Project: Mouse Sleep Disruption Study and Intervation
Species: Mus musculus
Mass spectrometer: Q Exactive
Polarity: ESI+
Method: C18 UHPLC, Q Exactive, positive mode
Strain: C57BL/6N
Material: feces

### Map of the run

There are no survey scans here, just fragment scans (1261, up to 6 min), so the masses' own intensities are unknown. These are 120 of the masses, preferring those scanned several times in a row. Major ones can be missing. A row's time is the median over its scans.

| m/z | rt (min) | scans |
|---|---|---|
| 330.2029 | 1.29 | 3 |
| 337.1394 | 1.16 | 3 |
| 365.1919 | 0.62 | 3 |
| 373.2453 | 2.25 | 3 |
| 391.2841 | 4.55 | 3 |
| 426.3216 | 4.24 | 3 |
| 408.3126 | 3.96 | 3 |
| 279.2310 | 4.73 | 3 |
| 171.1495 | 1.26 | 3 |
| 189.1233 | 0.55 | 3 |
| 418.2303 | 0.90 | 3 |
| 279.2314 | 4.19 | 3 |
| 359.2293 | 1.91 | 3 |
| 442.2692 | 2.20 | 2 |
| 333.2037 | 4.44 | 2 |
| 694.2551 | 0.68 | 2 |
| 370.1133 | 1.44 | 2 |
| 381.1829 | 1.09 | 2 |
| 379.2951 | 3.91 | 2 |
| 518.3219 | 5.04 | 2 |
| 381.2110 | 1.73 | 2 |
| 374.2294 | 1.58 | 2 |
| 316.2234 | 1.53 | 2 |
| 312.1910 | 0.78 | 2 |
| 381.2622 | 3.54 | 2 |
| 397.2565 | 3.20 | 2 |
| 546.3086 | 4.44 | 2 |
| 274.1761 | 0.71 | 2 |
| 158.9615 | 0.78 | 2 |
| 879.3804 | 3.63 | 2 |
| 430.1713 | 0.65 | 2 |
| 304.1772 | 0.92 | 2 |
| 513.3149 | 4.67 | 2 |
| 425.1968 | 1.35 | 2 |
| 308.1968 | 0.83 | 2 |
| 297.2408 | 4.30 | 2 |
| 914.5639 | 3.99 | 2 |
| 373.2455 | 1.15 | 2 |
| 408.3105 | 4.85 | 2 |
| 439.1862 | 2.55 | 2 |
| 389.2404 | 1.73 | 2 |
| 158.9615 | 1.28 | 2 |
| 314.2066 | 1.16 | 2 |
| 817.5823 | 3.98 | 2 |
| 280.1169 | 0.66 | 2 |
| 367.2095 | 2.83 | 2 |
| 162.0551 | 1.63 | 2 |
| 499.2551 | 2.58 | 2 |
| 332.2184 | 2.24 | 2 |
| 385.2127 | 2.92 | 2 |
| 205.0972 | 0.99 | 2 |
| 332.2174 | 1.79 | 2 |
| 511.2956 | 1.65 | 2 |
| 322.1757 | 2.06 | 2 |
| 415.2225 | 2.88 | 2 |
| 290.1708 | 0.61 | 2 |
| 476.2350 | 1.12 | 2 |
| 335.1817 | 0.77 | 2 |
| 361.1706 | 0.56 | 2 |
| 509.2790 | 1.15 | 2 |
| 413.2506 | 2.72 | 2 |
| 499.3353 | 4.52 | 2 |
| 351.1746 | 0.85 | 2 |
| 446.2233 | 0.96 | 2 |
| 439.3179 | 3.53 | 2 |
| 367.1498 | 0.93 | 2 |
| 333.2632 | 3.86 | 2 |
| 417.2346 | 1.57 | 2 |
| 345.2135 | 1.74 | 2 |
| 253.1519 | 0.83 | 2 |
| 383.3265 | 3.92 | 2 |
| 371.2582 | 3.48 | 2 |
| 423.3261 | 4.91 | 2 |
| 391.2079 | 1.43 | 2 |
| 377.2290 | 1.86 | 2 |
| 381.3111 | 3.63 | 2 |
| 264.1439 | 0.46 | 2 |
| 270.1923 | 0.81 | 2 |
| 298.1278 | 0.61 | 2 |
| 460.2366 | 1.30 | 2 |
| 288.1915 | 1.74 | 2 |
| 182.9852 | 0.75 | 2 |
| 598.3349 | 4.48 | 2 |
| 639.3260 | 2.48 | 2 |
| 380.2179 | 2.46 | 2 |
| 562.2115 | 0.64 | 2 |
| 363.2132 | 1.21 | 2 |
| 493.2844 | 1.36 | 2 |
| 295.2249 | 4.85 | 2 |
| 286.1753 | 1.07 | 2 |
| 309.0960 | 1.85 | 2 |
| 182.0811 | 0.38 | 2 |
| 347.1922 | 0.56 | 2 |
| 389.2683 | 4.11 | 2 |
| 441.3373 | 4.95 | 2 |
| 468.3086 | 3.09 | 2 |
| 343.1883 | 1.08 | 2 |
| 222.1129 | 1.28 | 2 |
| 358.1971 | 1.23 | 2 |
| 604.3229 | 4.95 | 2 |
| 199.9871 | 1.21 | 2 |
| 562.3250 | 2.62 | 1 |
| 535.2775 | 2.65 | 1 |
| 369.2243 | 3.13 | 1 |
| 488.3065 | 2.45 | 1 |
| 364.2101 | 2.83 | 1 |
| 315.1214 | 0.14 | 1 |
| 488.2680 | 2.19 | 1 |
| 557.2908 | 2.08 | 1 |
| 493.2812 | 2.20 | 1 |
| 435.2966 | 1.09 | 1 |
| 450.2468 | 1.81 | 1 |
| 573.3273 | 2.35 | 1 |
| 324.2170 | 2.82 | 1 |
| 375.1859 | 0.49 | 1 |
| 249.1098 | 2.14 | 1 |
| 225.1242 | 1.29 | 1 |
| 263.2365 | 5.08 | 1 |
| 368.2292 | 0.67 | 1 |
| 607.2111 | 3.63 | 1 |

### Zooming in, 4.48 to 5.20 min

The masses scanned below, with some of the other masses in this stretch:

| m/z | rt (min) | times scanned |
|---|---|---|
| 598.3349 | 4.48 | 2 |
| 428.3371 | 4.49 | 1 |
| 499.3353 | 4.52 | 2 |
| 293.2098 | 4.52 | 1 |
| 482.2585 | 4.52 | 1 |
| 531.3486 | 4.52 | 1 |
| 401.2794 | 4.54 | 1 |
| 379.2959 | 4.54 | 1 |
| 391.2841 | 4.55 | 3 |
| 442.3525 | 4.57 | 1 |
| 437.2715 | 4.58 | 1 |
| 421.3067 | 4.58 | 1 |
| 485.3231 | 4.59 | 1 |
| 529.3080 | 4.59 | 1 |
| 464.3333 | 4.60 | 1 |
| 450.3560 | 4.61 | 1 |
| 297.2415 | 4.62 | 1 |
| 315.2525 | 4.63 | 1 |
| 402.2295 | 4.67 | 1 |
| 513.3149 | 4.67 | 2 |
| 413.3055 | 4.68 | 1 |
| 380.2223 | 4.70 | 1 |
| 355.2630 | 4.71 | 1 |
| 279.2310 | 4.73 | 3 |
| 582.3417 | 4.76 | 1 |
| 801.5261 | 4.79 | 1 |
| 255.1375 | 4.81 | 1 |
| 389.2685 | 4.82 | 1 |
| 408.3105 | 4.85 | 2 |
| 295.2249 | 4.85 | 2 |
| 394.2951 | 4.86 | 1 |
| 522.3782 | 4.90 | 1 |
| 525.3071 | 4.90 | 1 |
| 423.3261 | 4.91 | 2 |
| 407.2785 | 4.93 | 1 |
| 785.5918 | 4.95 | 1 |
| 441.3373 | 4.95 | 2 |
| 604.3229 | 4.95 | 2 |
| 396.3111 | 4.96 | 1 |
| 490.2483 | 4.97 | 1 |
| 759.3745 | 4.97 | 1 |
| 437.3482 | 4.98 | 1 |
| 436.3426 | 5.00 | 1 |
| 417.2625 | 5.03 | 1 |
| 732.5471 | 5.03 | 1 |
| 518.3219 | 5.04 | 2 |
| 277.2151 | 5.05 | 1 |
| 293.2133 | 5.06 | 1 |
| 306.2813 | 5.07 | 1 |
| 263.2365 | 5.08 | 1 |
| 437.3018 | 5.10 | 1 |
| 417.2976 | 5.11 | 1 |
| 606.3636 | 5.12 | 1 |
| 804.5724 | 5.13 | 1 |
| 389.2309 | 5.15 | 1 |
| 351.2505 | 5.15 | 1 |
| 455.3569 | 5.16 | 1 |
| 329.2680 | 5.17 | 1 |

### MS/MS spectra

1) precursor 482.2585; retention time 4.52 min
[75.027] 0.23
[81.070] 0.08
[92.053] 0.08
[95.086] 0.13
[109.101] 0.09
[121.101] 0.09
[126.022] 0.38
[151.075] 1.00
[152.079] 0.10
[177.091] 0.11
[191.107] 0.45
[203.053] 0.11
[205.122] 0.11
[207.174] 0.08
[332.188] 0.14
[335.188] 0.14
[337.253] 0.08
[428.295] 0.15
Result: C25H40NO6S+; most likely C25H39NO6S as [M+H]+. No structure assigned.
Fragment ions: 75.027 C3H7S+; 81.070 C6H9+; 92.053 C3H10NS+; 95.086 C7H11+; 109.101 C8H13+; 121.101 C9H13+; 126.022 C2H8NO3S+; 151.075 C9H11O2+; 177.091 C11H13O2+; 191.107 C12H15O2+; 203.053 C12H11OS+; 205.122 C13H17O2+; 207.174 C14H23O+; 332.188 C16H30NO4S+; 335.188 C16H31O5S+; 337.253 C24H33O+
Possible structures for C25H39NO6S [M+H]+ (probability): CC(=CCCC1(C)CCc2cc(O)c(C)c(C)c2O1)CCCC(C)C(=O)NCCS(=O)(=O)O (in silico) (15%); something else (85%)

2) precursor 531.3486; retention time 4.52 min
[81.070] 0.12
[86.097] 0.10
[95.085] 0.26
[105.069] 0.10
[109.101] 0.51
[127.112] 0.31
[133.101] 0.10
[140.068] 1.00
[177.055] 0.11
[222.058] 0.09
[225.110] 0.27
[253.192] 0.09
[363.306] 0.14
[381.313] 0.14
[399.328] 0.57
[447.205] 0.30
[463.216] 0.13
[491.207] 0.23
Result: Low-mass fragments fit 133.101 C10H13+, 109.101 C8H13+, 105.069 C8H9+, 95.085 C7H11+, 86.097 C5H12N+, 81.070 C6H9+.

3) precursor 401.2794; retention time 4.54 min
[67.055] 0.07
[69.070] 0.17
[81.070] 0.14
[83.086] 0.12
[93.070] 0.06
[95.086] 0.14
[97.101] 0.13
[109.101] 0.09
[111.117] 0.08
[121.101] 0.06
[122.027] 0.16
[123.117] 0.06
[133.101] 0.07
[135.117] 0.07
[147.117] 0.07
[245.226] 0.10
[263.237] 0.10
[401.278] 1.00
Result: Best ion formula, uncertain: C22H38N2NaO3+. This ion alone may not settle the call.
Fragment ions: 67.055 C5H7+; 69.070 C5H9+; 81.070 C6H9+; 83.086 C6H11+; 93.070 C7H9+; 95.086 C7H11+; 97.101 C7H13+; 109.101 C8H13+; 111.117 C8H15+; 121.101 C9H13+; 123.117 C9H15+; 133.101 C10H13+; 135.117 C10H15+; 147.117 C11H15+; 245.226 C18H29+; 263.237 C18H31O+; 401.278 C22H38N2NaO3+ precursor

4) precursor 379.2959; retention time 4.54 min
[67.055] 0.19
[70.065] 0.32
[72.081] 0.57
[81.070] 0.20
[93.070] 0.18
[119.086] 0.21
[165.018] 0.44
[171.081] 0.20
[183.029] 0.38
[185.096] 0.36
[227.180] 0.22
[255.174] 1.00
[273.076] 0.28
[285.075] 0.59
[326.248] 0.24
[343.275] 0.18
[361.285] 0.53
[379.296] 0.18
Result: C22H39N2O3+; most likely C22H38N2O3 as [M+H]+. No structure assigned.
Fragment ions: 67.055 C5H7+; 70.065 C4H8N+; 72.081 C4H10N+; 81.070 C6H9+; 93.070 C7H9+; 119.086 C9H11+; 171.081 C12H11O+; 185.096 C13H13O+; 326.248 C22H32NO+ loss of 2 H2O + NH3; 343.275 C22H35N2O+ loss of 2 H2O; 361.285 C22H37N2O2+ loss of H2O; 379.296 C22H39N2O3+ precursor

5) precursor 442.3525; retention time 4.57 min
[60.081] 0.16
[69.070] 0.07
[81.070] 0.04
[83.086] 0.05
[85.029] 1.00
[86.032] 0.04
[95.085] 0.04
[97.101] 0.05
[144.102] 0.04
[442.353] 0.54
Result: Fragments are those of a acylcarnitine. Mass fits CAR 18:1;O, C25H47NO5, as [M+H]+.
Fragment ions: 60.081 C3H10N+; 69.070 C5H9+; 83.086 C6H11+; 85.029 C4H5O2+; 95.085 C7H11+; 97.101 C7H13+; 442.353 C25H48NO5+ precursor

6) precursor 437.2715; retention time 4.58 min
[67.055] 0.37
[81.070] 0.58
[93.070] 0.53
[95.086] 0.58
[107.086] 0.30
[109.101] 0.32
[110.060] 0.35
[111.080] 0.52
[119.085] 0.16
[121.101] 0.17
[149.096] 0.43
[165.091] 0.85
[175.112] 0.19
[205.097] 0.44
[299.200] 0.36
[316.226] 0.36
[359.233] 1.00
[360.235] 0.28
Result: Low-mass fragments fit 121.101 C9H13+, 119.085 C9H11+, 109.101 C8H13+, 107.086 C8H11+, 95.086 C7H11+, 93.070 C7H9+, 81.070 C6H9+, 67.055 C5H7+.

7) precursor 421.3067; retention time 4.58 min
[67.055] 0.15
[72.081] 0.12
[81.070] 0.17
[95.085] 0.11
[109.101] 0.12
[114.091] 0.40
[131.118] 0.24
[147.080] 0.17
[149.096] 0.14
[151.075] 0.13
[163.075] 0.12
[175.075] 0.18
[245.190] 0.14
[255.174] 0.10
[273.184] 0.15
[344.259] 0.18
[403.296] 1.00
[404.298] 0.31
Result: C24H41N2O4+; most likely C24H40N2O4 as [M+H]+. No structure assigned.
Fragment ions: 67.055 C5H7+; 72.081 C4H10N+; 81.070 C6H9+; 95.085 C7H11+; 109.101 C8H13+; 114.091 C6H12NO+; 131.118 C6H15N2O+; 147.080 C10H11O+; 149.096 C10H13O+; 151.075 C9H11O2+; 163.075 C10H11O2+; 175.075 C11H11O2+; 245.190 C17H25O+; 273.184 C18H25O2+; 344.259 C22H34NO2+ loss of C2H7NO2; 403.296 C24H39N2O3+ loss of H2O

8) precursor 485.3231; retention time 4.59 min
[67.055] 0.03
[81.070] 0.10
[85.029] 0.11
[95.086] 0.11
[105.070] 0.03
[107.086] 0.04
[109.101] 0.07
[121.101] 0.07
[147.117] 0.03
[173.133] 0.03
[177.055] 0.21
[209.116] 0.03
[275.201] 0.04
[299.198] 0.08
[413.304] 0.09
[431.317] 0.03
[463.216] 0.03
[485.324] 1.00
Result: C28H46NaO5+; most likely C28H46O5 as [M+Na]+. No structure assigned.
Fragment ions: 67.055 C5H7+; 81.070 C6H9+; 85.029 C4H5O2+; 95.086 C7H11+; 105.070 C8H9+; 107.086 C8H11+; 109.101 C8H13+; 121.101 C9H13+; 147.117 C11H15+; 173.133 C13H17+; 177.055 C10H9O3+; 209.116 C10H18NaO3+; 275.201 C18H27O2+; 299.198 C18H28NaO2+; 431.317 C27H43O4+ loss of CH3NaO; 485.324 C28H46NaO5+ precursor

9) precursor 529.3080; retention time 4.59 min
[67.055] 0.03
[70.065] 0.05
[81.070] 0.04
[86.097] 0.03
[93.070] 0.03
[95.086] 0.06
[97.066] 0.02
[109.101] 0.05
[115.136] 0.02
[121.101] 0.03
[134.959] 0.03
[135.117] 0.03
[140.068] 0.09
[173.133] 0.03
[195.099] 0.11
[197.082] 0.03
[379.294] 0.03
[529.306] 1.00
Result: Best ion formula, uncertain: C22H41N8O7+. The call may need more than this one scan.
Fragment ions: 67.055 C5H7+; 70.065 C4H8N+; 81.070 C6H9+; 86.097 C5H12N+; 93.070 C7H9+; 95.086 C7H11+; 97.066 C6H9O+; 109.101 C8H13+; 121.101 C9H13+; 135.117 C10H15+; 173.133 C13H17+; 197.082 C11H9N4+; 529.306 C22H41N8O7+ precursor

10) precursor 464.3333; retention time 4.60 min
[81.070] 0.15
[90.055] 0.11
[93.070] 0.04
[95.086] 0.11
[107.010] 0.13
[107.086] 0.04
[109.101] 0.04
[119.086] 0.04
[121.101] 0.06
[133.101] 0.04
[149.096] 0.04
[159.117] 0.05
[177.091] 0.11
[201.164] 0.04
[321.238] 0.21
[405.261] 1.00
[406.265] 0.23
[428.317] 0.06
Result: Appears at about the same time as scan 5, and the two masses fit one molecule, C25H47NO5, as [M+H]+ there and [M+Na]+ here. So this ion is probably C25H47NNaO5+.
Fragment ions: 81.070 C6H9+; 90.055 C3H8NO2+; 93.070 C7H9+; 95.086 C7H11+; 107.010 C4H4NaO2+; 107.086 C8H11+; 109.101 C8H13+; 121.101 C9H13+; 149.096 C10H13O+; 159.117 C12H15+; 177.091 C11H13O2+; 201.164 C15H21+; 321.238 C18H34NaO3+; 405.261 C22H38NaO5+ loss of C3H9N

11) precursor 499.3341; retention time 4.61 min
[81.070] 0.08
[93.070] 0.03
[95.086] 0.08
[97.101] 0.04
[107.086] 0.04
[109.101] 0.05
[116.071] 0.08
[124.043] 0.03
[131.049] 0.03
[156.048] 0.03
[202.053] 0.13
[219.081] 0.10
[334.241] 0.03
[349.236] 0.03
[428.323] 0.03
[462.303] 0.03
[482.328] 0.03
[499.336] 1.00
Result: Low-mass fragments fit 116.071 C5H10NO2+, 109.101 C8H13+, 107.086 C8H11+, 97.101 C7H13+, 95.086 C7H11+, 93.070 C7H9+, 81.070 C6H9+.

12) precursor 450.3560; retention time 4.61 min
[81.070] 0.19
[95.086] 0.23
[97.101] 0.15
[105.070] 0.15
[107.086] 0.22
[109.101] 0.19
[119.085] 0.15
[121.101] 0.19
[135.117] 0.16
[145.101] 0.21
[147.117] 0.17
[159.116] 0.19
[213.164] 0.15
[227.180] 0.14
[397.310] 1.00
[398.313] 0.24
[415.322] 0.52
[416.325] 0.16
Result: C27H48NO4+; most likely C27H44O4 as [M+NH4]+. No structure assigned. Likely class: Steroids and steroid derivatives.
Fragment ions: 81.070 C6H9+; 95.086 C7H11+; 97.101 C7H13+; 105.070 C8H9+; 107.086 C8H11+; 109.101 C8H13+; 119.085 C9H11+; 121.101 C9H13+; 135.117 C10H15+; 145.101 C11H13+; 147.117 C11H15+; 159.116 C12H15+; 213.164 C16H21+; 227.180 C17H23+; 397.310 C27H41O2+ loss of 2 H2O + NH3; 415.322 C27H43O3+ loss of H2O + NH3
Possible structures for C27H44O4 [M+NH4]+ (probability): 3beta,7alpha-Dihydroxy-5-cholestenoate, CC(CCCC(C)C1CCC2C3C(O)C=C4CC(O)CCC4(C)C3CCC12C)C(=O)O (17%); CC(CCCC(C)C1CCC2C3=CCC4CC(O)CCC4(C)C3CC(O)C21C)C(=O)O (in silico) (3%); something else (80%)

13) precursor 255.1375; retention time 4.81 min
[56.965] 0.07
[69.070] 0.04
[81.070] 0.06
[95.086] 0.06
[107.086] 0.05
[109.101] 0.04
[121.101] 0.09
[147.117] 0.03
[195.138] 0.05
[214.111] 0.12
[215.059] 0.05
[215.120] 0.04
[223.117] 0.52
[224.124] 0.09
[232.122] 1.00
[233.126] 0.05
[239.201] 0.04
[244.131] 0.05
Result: Low-mass fragments fit 121.101 C9H13+, 95.086 C7H11+, 81.070 C6H9+.

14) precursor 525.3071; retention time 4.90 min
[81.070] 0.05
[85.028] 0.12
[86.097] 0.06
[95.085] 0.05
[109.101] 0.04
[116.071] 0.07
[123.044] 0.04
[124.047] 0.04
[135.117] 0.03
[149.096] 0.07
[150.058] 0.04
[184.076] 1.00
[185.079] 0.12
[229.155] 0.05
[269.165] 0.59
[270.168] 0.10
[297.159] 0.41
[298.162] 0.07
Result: Low-mass fragments fit 116.071 C5H10NO2+, 95.085 C7H11+, 86.097 C5H12N+, 85.028 C4H5O2+, 81.070 C6H9+.

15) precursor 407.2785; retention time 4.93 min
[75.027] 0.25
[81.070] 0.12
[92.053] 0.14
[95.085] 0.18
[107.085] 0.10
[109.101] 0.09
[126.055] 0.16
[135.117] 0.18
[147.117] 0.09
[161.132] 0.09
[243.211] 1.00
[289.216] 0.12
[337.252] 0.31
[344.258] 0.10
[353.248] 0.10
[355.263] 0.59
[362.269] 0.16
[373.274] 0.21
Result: Best ion formula, uncertain: C24H39O5+.

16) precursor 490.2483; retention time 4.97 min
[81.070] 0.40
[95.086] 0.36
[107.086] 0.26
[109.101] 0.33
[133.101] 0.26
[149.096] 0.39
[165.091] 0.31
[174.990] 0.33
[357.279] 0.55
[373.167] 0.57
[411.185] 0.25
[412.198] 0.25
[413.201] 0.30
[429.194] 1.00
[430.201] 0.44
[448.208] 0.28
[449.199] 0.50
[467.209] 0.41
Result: Candidate ion formulas, none certain: C27H37KN3O3+ 0.46. Low-mass fragments fit 133.101 C10H13+, 109.101 C8H13+, 107.086 C8H11+, 95.086 C7H11+, 81.070 C6H9+.

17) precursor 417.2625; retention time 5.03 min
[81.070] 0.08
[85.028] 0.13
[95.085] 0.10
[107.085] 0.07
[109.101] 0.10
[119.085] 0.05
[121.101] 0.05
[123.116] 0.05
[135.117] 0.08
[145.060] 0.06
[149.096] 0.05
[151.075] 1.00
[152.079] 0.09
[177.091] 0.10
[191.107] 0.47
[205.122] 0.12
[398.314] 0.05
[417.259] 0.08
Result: Best ion formula, uncertain: C25H37O5+.
Fragment ions: 81.070 C6H9+; 85.028 C4H5O2+; 95.085 C7H11+; 107.085 C8H11+; 109.101 C8H13+; 119.085 C9H11+; 121.101 C9H13+; 123.116 C9H15+; 135.117 C10H15+; 149.096 C10H13O+; 151.075 C9H11O2+; 177.091 C11H13O2+; 191.107 C12H15O2+; 205.122 C13H17O2+; 417.259 C25H37O5+ precursor

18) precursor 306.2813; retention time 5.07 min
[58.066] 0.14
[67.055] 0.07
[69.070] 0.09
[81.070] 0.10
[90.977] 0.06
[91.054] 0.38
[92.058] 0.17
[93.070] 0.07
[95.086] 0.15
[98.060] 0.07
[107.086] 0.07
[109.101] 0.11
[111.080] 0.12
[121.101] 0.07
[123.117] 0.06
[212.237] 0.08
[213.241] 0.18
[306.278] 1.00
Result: Low-mass fragments fit 95.086 C7H11+, 93.070 C7H9+, 91.054 C7H7+, 81.070 C6H9+, 69.070 C5H9+, 67.055 C5H7+, 58.066 C3H8N+.

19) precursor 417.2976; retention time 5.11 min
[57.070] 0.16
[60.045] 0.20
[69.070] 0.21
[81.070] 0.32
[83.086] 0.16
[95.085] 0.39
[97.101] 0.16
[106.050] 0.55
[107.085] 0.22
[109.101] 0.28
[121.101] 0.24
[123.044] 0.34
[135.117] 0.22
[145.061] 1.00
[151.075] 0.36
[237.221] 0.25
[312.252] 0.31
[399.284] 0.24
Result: C21H41N2O6+; most likely C21H40N2O6 as [M+H]+. No structure assigned. Likely class: Carboxylic acids and derivatives. This scan alone may not settle the call.
Fragment ions: 57.070 C4H9+; 60.045 C2H6NO+; 69.070 C5H9+; 81.070 C6H9+; 83.086 C6H11+; 95.085 C7H11+; 97.101 C7H13+; 106.050 C3H8NO3+; 107.085 C8H11+; 109.101 C8H13+; 121.101 C9H13+; 123.044 C7H7O2+; 135.117 C10H15+; 145.061 C5H9N2O3+; 151.075 C9H11O2+; 237.221 C16H29O+; 312.252 C18H34NO3+; 399.284 C21H39N2O5+ loss of H2O
Possible structures for C21H40N2O6 [M+H]+ (probability): CCCCCCCCCCCCCC(O)CC(=O)NCC(=O)NC(CO)C(=O)O (in silico) (12%); CC(C)CCCCCCCCCCC(O)CC(=O)NCC(=O)NC(CO)C(=O)O (in silico) (5%); something else (83%)

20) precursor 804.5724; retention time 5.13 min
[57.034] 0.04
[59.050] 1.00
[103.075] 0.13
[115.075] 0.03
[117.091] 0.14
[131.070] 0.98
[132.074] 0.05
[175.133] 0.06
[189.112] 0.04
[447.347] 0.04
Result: Best ion formula, uncertain: C39H82NO15+.
Fragment ions: 59.050 C3H7O+; 103.075 C5H11O2+; 117.091 C6H13O2+; 131.070 C6H11O3+; 175.133 C9H19O3+; 189.112 C9H17O4+
Possible structures for C39H78O15 [M+NH4]+ (probability): CC(O)COC(C)COC(C)COC(C)COC(C)COC(C)COC(C)COC(C)COC(C)COC(C)COC(C)COC(C)COC(C)C(=O)O (in silico) (11%); CC(O)COC(C)COC(C)COC(C)COC(C)COC(C)COC(C)COC(C)COC(C)COC(C)COC(C)COC(C)COCCC(=O)O (6%); something else (83%)

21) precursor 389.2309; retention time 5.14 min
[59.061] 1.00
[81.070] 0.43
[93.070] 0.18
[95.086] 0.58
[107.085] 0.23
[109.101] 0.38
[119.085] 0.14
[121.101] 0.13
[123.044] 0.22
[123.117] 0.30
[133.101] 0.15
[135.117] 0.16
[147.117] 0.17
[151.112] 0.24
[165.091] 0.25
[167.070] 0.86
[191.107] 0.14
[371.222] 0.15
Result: Best ion formula, uncertain: C21H34NaO5+. This ion alone may not settle the call.
Fragment ions: 81.070 C6H9+; 93.070 C7H9+; 95.086 C7H11+; 107.085 C8H11+; 109.101 C8H13+; 119.085 C9H11+; 121.101 C9H13+; 123.044 C7H7O2+; 123.117 C9H15+; 133.101 C10H13+; 135.117 C10H15+; 147.117 C11H15+; 151.112 C10H15O+; 165.091 C10H13O2+; 167.070 C9H11O3+; 191.107 C12H15O2+

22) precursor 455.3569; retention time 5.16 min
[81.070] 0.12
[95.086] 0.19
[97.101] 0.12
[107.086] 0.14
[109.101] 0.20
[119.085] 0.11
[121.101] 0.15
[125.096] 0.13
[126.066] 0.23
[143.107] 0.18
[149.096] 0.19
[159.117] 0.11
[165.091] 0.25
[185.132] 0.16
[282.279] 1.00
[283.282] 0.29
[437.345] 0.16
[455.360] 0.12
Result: Precursor loses H2O to 437.345. Low-mass fragments fit 159.117 C12H15+, 149.096 C10H13O+, 121.101 C9H13+, 119.085 C9H11+, 109.101 C8H13+, 107.086 C8H11+, 97.101 C7H13+, 95.086 C7H11+, 81.070 C6H9+.

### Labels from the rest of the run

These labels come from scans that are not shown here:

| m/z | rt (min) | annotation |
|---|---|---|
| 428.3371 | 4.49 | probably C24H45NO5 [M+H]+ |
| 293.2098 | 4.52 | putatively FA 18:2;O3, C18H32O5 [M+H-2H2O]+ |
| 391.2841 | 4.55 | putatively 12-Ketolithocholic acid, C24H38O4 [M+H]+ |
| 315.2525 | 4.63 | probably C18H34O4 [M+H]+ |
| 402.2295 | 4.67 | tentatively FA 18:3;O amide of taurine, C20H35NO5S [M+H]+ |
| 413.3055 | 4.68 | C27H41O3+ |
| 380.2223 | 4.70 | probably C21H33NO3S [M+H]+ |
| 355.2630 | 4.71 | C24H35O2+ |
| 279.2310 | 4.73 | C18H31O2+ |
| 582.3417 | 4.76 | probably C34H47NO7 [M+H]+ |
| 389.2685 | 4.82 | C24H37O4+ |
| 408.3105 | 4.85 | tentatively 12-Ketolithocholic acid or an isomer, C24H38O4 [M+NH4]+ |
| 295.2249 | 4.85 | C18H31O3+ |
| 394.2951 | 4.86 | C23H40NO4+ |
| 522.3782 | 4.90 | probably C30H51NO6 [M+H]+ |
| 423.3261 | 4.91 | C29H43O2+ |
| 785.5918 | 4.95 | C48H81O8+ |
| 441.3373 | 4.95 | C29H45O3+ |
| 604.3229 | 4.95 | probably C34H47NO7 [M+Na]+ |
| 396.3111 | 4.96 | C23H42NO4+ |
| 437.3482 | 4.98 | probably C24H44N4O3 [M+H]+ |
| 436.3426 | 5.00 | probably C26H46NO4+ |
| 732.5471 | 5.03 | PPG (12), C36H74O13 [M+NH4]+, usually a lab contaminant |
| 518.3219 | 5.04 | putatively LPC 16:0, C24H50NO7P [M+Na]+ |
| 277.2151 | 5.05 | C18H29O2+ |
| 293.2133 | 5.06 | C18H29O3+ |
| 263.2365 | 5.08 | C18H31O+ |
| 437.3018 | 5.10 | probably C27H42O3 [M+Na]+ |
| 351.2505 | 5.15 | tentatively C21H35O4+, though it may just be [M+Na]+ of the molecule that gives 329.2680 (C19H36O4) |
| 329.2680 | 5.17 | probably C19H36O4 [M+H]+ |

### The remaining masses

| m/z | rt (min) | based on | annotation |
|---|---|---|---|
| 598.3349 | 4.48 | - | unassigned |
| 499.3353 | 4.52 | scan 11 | unassigned |
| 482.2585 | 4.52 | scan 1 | probably C25H39NO6S [M+H]+ |
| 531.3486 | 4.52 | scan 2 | unassigned |
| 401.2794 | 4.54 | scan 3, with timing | probably [M+Na]+ of the molecule that gives 379.2959 (C22H38N2O3) |
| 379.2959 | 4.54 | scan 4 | probably C22H38N2O3 [M+H]+ |
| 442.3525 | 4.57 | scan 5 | CAR 18:1;O, C25H47NO5 [M+H]+ |
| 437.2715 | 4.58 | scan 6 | unassigned |
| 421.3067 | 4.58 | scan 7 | probably C24H40N2O4 [M+H]+ |
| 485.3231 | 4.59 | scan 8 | probably C28H46O5 [M+Na]+ |
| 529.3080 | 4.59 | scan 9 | tentatively C22H41N8O7+ |
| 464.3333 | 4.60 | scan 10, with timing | probably [M+Na]+ of the molecule that gives 442.3525 (CAR 18:1;O) |
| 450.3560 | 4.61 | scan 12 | probably C27H44O4 [M+NH4]+ |
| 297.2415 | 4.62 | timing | probably [M+H-H2O]+ of the molecule that gives 315.2525 (C18H34O4) |
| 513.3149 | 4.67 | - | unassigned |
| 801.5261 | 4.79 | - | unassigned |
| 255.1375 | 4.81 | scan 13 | unassigned |
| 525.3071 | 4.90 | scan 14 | unassigned |
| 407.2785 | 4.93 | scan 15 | tentatively C24H39O5+ |
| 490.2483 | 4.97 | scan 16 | unassigned |
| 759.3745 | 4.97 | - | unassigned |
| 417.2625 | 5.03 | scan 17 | tentatively C25H37O5+ |
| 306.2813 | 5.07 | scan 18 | unassigned |
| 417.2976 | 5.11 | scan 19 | probably C21H40N2O6 [M+H]+ |
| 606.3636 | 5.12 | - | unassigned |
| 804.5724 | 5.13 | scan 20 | tentatively C39H82NO15+ |
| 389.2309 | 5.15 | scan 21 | tentatively C21H34NaO5+ |
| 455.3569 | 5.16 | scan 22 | unassigned |

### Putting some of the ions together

- At 4.54 min, 2 masses probably come from one molecule, C22H38N2O3: 379.2959 [M+H]+ and 401.2794 [M+Na]+.
- At 4.57 min, 2 masses probably come from one molecule, CAR 18:1;O (C25H47NO5): 442.3525 [M+H]+ and 464.3333 [M+Na]+.
- At 4.63 min, 2 masses probably come from one molecule, C18H34O4: 315.2525 [M+H]+ and 297.2415 [M+H-H2O]+.